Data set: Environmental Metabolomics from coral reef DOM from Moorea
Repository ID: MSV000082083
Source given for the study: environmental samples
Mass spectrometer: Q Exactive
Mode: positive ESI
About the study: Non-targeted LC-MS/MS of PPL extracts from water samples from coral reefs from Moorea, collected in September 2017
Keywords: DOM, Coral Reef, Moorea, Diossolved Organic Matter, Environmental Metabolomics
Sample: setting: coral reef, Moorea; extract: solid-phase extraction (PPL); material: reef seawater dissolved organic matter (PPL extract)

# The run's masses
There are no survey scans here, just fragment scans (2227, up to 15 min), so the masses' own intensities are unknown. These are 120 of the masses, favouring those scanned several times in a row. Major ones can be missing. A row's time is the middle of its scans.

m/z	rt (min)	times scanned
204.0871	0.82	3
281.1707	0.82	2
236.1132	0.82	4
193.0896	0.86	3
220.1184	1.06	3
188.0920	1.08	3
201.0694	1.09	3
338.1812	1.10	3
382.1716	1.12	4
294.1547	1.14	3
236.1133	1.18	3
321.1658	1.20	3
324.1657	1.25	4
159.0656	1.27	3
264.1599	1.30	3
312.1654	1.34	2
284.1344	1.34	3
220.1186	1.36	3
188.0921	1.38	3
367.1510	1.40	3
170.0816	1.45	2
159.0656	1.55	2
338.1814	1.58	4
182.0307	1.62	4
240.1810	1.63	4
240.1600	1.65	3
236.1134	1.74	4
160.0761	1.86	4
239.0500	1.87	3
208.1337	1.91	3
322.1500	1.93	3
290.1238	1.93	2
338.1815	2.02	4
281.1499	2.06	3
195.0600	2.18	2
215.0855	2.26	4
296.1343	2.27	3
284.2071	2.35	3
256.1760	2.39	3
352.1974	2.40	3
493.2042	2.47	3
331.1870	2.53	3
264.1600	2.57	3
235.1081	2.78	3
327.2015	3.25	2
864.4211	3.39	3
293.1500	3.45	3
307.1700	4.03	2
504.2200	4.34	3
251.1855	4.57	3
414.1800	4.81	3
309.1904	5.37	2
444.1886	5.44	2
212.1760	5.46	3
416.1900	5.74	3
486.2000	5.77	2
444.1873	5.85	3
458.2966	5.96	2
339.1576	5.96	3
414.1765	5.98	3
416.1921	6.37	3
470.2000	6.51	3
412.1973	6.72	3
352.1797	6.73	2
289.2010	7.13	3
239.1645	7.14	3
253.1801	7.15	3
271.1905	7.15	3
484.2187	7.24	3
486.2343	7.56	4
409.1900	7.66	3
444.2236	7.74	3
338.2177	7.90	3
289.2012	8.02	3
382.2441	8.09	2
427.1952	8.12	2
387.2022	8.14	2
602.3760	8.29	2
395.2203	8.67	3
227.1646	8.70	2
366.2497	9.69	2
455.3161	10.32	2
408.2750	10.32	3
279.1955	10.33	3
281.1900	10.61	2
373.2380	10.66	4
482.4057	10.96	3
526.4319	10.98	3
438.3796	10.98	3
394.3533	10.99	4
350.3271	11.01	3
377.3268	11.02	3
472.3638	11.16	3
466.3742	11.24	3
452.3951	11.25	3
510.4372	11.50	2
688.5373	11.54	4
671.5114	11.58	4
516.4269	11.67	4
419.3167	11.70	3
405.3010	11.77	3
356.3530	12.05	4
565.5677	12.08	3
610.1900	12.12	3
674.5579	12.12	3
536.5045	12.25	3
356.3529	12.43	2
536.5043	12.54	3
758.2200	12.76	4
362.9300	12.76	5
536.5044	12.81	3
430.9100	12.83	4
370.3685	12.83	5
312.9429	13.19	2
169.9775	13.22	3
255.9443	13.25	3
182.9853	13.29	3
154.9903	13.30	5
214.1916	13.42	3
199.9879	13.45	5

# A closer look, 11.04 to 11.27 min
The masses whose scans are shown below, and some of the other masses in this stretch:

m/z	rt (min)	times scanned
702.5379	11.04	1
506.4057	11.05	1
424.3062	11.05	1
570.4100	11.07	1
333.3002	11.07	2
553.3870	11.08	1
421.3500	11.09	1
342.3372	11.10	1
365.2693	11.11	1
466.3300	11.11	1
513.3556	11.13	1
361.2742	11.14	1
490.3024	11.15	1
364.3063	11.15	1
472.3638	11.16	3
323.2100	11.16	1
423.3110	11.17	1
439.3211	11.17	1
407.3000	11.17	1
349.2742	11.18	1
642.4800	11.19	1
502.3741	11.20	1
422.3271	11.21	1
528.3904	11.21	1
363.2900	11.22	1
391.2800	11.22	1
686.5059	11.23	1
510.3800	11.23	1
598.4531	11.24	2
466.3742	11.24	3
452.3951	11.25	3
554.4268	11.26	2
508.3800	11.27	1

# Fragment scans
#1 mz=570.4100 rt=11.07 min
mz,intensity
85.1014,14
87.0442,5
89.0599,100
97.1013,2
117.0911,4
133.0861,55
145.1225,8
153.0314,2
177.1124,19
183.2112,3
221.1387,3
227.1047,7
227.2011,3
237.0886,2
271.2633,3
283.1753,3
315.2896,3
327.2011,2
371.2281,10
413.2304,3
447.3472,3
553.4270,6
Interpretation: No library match. No confident formula. Fragments with one fitting formula: 145.1225 C8H17O2+, 133.0861 C6H13O3+, 89.0599 C4H9O2+, 85.1014 C6H13+. Possible markers: 133.0861 (polyethylene glycol unit), 89.0599 (polyethylene glycol unit).

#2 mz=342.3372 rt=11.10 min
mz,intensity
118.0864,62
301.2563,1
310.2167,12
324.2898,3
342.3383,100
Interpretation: The ion is C21H44NO2+.
Peak assignments: 118.0864: C5H12NO2+ | 342.3383: C21H44NO2+ precursor
Possible structures for C21H44NO2 [M]+ (probability): (2-hexadecoxy-2-oxoethyl)-trimethylazanium, CCCCCCCCCCCCCCCCOC(=O)C[N+](C)(C)C: 0.21 | hexadecyl-(2-methoxy-2-oxoethyl)-dimethylazanium, CCCCCCCCCCCCCCCC[N+](C)(C)CC(=O)OC: 0.04 | none of these: 0.75

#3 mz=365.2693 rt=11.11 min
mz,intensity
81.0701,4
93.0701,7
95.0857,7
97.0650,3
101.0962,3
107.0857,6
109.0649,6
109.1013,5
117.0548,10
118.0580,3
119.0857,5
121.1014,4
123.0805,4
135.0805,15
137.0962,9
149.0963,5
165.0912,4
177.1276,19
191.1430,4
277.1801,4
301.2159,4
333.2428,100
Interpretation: The ion is C22H37O4+.
Peak assignments: 93.0701: C7H9+ | 95.0857: C7H11+ | 107.0857: C8H11+ | 109.0649: C7H9O+ | 109.1013: C8H13+ | 117.0548: C5H9O3+ | 119.0857: C9H11+ | 135.0805: C9H11O+ | 137.0962: C9H13O+ | 149.0963: C10H13O+ | 177.1276: C12H17O+ | 191.1430: C13H19O+ | 301.2159: C20H29O2+ | 333.2428: C21H33O3+

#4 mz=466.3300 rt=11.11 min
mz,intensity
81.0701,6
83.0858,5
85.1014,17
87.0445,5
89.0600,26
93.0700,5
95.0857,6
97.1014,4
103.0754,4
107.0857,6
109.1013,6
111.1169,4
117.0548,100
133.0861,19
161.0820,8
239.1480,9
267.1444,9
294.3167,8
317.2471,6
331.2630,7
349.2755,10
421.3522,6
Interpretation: Ion formula probably C23H49NO6P+.
Peak assignments: 81.0701: C6H9+ | 83.0858: C6H11+ | 85.1014: C6H13+ | 87.0445: C4H7O2+ | 93.0700: C7H9+ | 95.0857: C7H11+ | 97.1014: C7H13+ | 103.0754: C5H11O2+ | 107.0857: C8H11+ | 109.1013: C8H13+ | 111.1169: C8H15+ | 117.0548: C5H9O3+ | 294.3167: C20H40N+ | 317.2471: C21H33O2+ | 331.2630: C22H35O2+

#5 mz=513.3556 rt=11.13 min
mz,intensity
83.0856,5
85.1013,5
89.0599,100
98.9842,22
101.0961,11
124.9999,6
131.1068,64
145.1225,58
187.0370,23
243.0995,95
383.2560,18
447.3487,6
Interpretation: Likely formula C25H53O8P ([M+H]+, ion C25H54O8P+).
Peak assignments: 83.0856: C6H11+ | 85.1013: C6H13+ | 89.0599: C4H9O2+ | 98.9842: H4O4P+ | 101.0961: C6H13O+ | 124.9999: C2H6O4P+ | 131.1068: C7H15O2+ | 145.1225: C8H17O2+ | 187.0370: C4H12O6P+ | 243.0995: C8H20O6P+ | 383.2560: C18H40O6P+

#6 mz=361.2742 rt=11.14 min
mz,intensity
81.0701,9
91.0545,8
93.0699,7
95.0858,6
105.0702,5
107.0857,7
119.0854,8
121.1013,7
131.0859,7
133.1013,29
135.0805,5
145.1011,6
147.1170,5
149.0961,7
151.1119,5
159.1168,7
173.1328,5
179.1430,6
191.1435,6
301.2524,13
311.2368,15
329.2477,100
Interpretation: Likely formula C23H36O3 ([M+H]+, ion C23H37O3+).
Peak assignments: 81.0701: C6H9+ | 91.0545: C7H7+ | 93.0699: C7H9+ | 95.0858: C7H11+ | 105.0702: C8H9+ | 107.0857: C8H11+ | 119.0854: C9H11+ | 121.1013: C9H13+ | 131.0859: C10H11+ | 133.1013: C10H13+ | 135.0805: C9H11O+ | 145.1011: C11H13+ | 147.1170: C11H15+ | 149.0961: C10H13O+ | 151.1119: C10H15O+ | 159.1168: C12H15+ | 173.1328: C13H17+ | 179.1430: C12H19O+ | 191.1435: C13H19O+ | 301.2524: C21H33O+ | 311.2368: C22H31O+ | 329.2477: C22H33O2+

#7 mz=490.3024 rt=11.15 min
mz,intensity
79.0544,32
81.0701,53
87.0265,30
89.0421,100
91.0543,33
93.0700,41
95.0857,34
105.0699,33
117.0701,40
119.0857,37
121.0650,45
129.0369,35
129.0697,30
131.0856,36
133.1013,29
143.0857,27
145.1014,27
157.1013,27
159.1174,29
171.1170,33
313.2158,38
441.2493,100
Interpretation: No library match. Formula candidates: C25H48NO4S2+ 0.14. Fragments with one fitting formula: 171.1170 C13H15+, 159.1174 C12H15+, 157.1013 C12H13+, 145.1014 C11H13+, 143.0857 C11H11+, 133.1013 C10H13+, 131.0856 C10H11+, 129.0697 C10H9+, 121.0650 C8H9O+, 119.0857 C9H11+, 117.0701 C9H9+, 105.0699 C8H9+, 95.0857 C7H11+, 93.0700 C7H9+, 91.0543 C7H7+, 81.0701 C6H9+, 79.0544 C6H7+. Possible markers: 91.0543 (benzyl or tropylium).

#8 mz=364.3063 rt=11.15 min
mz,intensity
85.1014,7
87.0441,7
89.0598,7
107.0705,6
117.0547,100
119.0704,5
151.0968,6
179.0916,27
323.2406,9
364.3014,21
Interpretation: Tentatively methyl 2-[2-(2-dodecoxyethoxy)ethoxy]acetate, CCCCCCCCCCCCOCCOCCOCC(=O)OC or a related isomer (C19H38O5, [M+NH4]+).
Peak assignments: 85.1014: C6H13+ | 87.0441: C4H7O2+ | 107.0705: C4H11O3+ | 117.0547: C5H9O3+ | 119.0704: C5H11O3+ | 151.0968: C6H15O4+ | 179.0916: C7H15O5+

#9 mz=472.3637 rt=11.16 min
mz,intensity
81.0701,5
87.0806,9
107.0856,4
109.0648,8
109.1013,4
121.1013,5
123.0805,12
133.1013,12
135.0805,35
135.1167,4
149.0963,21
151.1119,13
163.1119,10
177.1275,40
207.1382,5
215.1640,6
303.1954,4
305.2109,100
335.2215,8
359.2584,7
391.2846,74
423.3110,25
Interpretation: Ion formula probably C26H50NO6+.
Peak assignments: 81.0701: C6H9+ | 87.0806: C5H11O+ | 107.0856: C8H11+ | 109.0648: C7H9O+ | 109.1013: C8H13+ | 121.1013: C9H13+ | 123.0805: C8H11O+ | 133.1013: C10H13+ | 135.0805: C9H11O+ | 135.1167: C10H15+ | 149.0963: C10H13O+ | 151.1119: C10H15O+ | 163.1119: C11H15O+ | 177.1275: C12H17O+ | 207.1382: C13H19O2+ | 215.1640: C12H23O3+ | 359.2584: C23H35O3+ | 391.2846: C24H39O4+ | 423.3110: C25H43O5+

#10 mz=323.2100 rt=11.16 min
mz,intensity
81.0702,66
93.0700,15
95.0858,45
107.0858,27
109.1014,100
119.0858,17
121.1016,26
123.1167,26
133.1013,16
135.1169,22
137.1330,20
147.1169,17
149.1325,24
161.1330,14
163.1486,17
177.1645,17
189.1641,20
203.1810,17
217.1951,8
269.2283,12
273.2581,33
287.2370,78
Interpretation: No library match. No confident formula. Fragments with one fitting formula: 163.1486 C12H19+, 161.1330 C12H17+, 149.1325 C11H17+, 147.1169 C11H15+, 137.1330 C10H17+, 135.1169 C10H15+, 133.1013 C10H13+, 123.1167 C9H15+, 121.1016 C9H13+, 119.0858 C9H11+, 109.1014 C8H13+, 107.0858 C8H11+, 95.0858 C7H11+, 93.0700 C7H9+, 81.0702 C6H9+.

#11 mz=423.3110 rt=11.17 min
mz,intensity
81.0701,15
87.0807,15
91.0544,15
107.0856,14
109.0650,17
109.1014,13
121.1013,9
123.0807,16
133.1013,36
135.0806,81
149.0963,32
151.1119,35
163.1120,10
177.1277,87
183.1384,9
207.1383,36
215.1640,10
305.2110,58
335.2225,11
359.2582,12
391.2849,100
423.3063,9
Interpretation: The ion is C25H43O5+.
Peak assignments: 81.0701: C6H9+ | 87.0807: C5H11O+ | 91.0544: C7H7+ | 107.0856: C8H11+ | 109.0650: C7H9O+ | 109.1014: C8H13+ | 121.1013: C9H13+ | 123.0807: C8H11O+ | 133.1013: C10H13+ | 135.0806: C9H11O+ | 149.0963: C10H13O+ | 151.1119: C10H15O+ | 163.1120: C11H15O+ | 177.1277: C12H17O+ | 183.1384: C11H19O2+ | 207.1383: C13H19O2+ | 215.1640: C12H23O3+ | 305.2110: C19H29O3+ | 335.2225: C20H31O4+ | 359.2582: C23H35O3+ | 391.2849: C24H39O4+ | 423.3063: C25H43O5+ precursor

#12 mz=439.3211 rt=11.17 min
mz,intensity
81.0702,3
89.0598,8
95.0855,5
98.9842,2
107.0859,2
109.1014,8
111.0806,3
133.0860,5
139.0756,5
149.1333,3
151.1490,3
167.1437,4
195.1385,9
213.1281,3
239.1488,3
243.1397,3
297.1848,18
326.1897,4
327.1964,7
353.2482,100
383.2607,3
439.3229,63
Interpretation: The ion is C29H43O3+.
Peak assignments: 95.0855: C7H11+ | 109.1014: C8H13+ | 139.0756: C8H11O2+ | 195.1385: C12H19O2+ | 297.1848: C20H25O2+ | 327.1964: C21H27O3+ | 353.2482: C24H33O2+ | 439.3229: C29H43O3+ precursor

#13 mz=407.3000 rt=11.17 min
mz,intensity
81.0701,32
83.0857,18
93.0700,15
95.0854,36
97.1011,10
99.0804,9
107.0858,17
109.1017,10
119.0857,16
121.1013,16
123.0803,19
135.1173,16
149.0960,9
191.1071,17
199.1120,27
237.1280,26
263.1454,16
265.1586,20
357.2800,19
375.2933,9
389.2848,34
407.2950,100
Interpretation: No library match. No confident formula. Fragments with one fitting formula: 149.0960 C10H13O+, 135.1173 C10H15+, 123.0803 C8H11O+, 121.1013 C9H13+, 119.0857 C9H11+, 109.1017 C8H13+, 107.0858 C8H11+, 99.0804 C6H11O+, 97.1011 C7H13+, 95.0854 C7H11+, 93.0700 C7H9+, 83.0857 C6H11+, 81.0701 C6H9+.

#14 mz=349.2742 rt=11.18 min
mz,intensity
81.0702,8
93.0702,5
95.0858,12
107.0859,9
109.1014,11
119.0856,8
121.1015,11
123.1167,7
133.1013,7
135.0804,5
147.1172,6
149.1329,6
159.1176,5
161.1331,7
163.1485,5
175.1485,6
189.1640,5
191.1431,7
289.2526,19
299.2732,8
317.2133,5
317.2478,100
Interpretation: The ion is C22H37O3+.
Peak assignments: 81.0702: C6H9+ | 93.0702: C7H9+ | 95.0858: C7H11+ | 107.0859: C8H11+ | 109.1014: C8H13+ | 119.0856: C9H11+ | 121.1015: C9H13+ | 123.1167: C9H15+ | 133.1013: C10H13+ | 135.0804: C9H11O+ | 147.1172: C11H15+ | 149.1329: C11H17+ | 159.1176: C12H15+ | 161.1331: C12H17+ | 163.1485: C12H19+ | 175.1485: C13H19+ | 189.1640: C14H21+ | 191.1431: C13H19O+ | 289.2526: C20H33O+ | 317.2478: C21H33O2+

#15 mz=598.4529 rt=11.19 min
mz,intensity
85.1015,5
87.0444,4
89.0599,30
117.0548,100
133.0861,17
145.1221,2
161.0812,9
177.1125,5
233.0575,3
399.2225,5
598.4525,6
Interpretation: Tentatively CCCCCCCCCCCCCOCCOCCOCCOCCOCCOCCOCCOCC(=O)OC or a related isomer (C30H60O10, [M+NH4]+). Class: Carboxylic acids and derivatives.
Peak assignments: 85.1015: C6H13+ | 89.0599: C4H9O2+ | 117.0548: C5H9O3+ | 133.0861: C6H13O3+ | 161.0812: C7H13O4+ | 177.1125: C8H17O4+ | 399.2225: C17H35O10+ | 598.4525: C30H64NO10+ precursor

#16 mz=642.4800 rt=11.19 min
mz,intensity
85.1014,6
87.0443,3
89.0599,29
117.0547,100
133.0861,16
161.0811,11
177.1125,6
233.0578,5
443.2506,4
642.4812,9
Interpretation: Tentatively CCCCCCCCCCCCCOCCOCCOCCOCCOCCOCCOCCOCCOCC(=O)OC or a related isomer (C32H64O11, [M+NH4]+). Class: Carboxylic acids and derivatives.
Peak assignments: 85.1014: C6H13+ | 89.0599: C4H9O2+ | 117.0547: C5H9O3+ | 133.0861: C6H13O3+ | 161.0811: C7H13O4+ | 177.1125: C8H17O4+ | 642.4812: C32H68NO11+ precursor

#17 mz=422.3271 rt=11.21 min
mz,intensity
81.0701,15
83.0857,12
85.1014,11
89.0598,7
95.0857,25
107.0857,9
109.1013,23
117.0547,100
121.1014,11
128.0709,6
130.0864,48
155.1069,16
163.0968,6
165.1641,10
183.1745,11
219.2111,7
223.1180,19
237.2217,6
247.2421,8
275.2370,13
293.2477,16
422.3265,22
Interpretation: Ion formula probably C25H44NO4+.
Peak assignments: 81.0701: C6H9+ | 83.0857: C6H11+ | 85.1014: C6H13+ | 95.0857: C7H11+ | 107.0857: C8H11+ | 109.1013: C8H13+ | 117.0547: C5H9O3+ | 121.1014: C9H13+ | 128.0709: C6H10NO2+ | 130.0864: C6H12NO2+ | 155.1069: C9H15O2+ | 163.0968: C7H15O4+ | 165.1641: C12H21+ | 183.1745: C12H23O+ | 219.2111: C16H27+ | 237.2217: C16H29O+ | 247.2421: C18H31+ | 275.2370: C19H31O+ | 293.2477: C19H33O2+ | 422.3265: C25H44NO4+ precursor

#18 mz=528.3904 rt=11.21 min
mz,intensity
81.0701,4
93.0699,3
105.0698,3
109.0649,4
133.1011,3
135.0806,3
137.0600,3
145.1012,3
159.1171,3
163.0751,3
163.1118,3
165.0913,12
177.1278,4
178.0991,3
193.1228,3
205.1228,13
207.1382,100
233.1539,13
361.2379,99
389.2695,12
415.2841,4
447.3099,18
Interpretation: Ion formula probably C29H54NO7+. A better scan would help confirm this.
Peak assignments: 165.0913: C10H13O2+ | 205.1228: C13H17O2+ | 207.1382: C13H19O2+ | 233.1539: C15H21O2+ | 415.2841: C26H39O4+ | 447.3099: C27H43O5+

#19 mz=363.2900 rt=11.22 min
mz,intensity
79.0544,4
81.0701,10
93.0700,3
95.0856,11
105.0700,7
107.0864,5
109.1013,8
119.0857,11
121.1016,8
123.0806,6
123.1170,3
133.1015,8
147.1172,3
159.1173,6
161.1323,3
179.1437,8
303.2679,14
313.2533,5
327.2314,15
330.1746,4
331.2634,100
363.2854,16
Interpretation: Likely formula C23H38O3 ([M+H]+, ion C23H39O3+).
Peak assignments: 81.0701: C6H9+ | 95.0856: C7H11+ | 105.0700: C8H9+ | 107.0864: C8H11+ | 109.1013: C8H13+ | 119.0857: C9H11+ | 121.1016: C9H13+ | 123.0806: C8H11O+ | 133.1015: C10H13+ | 159.1173: C12H15+ | 179.1437: C12H19O+ | 303.2679: C21H35O+ | 313.2533: C22H33O+ | 331.2634: C22H35O2+

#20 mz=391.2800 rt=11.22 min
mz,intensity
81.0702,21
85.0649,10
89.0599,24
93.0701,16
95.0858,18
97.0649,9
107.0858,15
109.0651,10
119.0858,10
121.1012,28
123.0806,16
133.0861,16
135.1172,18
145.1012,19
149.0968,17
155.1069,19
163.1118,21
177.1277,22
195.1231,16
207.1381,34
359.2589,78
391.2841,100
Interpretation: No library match. No confident formula. Fragments with one fitting formula: 163.1118 C11H15O+, 155.1069 C9H15O2+, 149.0968 C10H13O+, 145.1012 C11H13+, 135.1172 C10H15+, 133.0861 C6H13O3+, 123.0806 C8H11O+, 121.1012 C9H13+, 119.0858 C9H11+, 109.0651 C7H9O+, 107.0858 C8H11+, 97.0649 C6H9O+, 95.0858 C7H11+, 93.0701 C7H9+, 89.0599 C4H9O2+, 85.0649 C5H9O+, 81.0702 C6H9+. Possible markers: 133.0861 (polyethylene glycol unit), 89.0599 (polyethylene glycol unit).

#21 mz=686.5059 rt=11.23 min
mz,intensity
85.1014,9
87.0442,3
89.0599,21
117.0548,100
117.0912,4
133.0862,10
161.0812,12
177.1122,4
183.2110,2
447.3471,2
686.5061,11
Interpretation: Tentatively CCCCCCCCCCCCCOCCOCCOCCOCCOCCOCCOCCOCCOCCOCC(=O)OC or a related isomer (C34H68O12, [M+NH4]+). Class: Carboxylic acids and derivatives.
Peak assignments: 85.1014: C6H13+ | 89.0599: C4H9O2+ | 117.0548: C5H9O3+ | 117.0912: C6H13O2+ | 133.0862: C6H13O3+ | 161.0812: C7H13O4+ | 686.5061: C34H72NO12+ precursor

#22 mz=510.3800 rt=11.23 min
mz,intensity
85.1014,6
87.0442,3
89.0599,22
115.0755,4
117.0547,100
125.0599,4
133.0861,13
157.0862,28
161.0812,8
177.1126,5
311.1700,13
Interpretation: The ion is C29H52NO6+. This ion alone may not settle the call.
Peak assignments: 85.1014: C6H13+ | 117.0547: C5H9O3+ | 157.0862: C8H13O3+ | 161.0812: C7H13O4+

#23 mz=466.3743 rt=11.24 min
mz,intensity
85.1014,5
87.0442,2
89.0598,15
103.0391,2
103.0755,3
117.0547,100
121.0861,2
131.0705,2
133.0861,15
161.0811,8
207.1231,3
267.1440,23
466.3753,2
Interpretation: Tentatively CCCCCCCCCCCCCOCCOCCOCCOCCOCC(=O)OC or a related isomer (C24H48O7, [M+NH4]+). Class: Carboxylic acids and derivatives.
Peak assignments: 85.1014: C6H13+ | 117.0547: C5H9O3+ | 161.0811: C7H13O4+ | 267.1440: C11H23O7+ | 466.3753: C24H52NO7+ precursor

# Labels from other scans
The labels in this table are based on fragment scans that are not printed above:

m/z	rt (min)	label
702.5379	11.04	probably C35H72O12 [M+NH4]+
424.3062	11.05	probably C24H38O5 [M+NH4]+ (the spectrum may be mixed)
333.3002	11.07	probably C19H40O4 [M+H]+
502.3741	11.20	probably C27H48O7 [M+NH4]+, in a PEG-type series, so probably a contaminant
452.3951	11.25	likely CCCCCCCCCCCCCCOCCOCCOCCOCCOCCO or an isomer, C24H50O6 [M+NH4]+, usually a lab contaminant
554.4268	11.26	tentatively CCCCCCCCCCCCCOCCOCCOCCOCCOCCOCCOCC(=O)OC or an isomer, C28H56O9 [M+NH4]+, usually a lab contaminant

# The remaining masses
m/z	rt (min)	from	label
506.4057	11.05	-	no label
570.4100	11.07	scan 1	no label
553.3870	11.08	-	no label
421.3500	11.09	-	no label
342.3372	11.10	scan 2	C21H44NO2+
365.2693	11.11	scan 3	C22H37O4+
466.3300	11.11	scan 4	tentatively C23H49NO6P+
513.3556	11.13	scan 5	probably C25H53O8P [M+H]+
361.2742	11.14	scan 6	probably C23H36O3 [M+H]+
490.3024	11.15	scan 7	no label
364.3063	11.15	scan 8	tentatively methyl 2-[2-(2-dodecoxyethoxy)ethoxy]acetate or an isomer, C19H38O5 [M+NH4]+, usually a lab contaminant
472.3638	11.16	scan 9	tentatively C26H50NO6+
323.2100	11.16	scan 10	no label
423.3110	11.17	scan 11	C25H43O5+
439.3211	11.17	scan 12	C29H43O3+
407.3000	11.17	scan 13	no label
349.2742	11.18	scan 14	C22H37O3+
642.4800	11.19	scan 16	tentatively CCCCCCCCCCCCCOCCOCCOCCOCCOCCOCCOCCOCCOCC(=O)OC or an isomer, C32H64O11 [M+NH4]+, usually a lab contaminant
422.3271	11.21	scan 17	tentatively C25H44NO4+
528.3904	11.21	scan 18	tentatively C29H54NO7+
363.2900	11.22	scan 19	probably C23H38O3 [M+H]+
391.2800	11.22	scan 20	no label
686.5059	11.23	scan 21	tentatively CCCCCCCCCCCCCOCCOCCOCCOCCOCCOCCOCCOCCOCCOCC(=O)OC or an isomer, C34H68O12 [M+NH4]+, usually a lab contaminant
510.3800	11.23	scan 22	probably C29H52NO6+
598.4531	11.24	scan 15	tentatively CCCCCCCCCCCCCOCCOCCOCCOCCOCCOCCOCCOCC(=O)OC or an isomer, C30H60O10 [M+NH4]+, usually a lab contaminant
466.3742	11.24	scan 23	tentatively CCCCCCCCCCCCCOCCOCCOCCOCCOCC(=O)OC or an isomer, C24H48O7 [M+NH4]+, usually a lab contaminant
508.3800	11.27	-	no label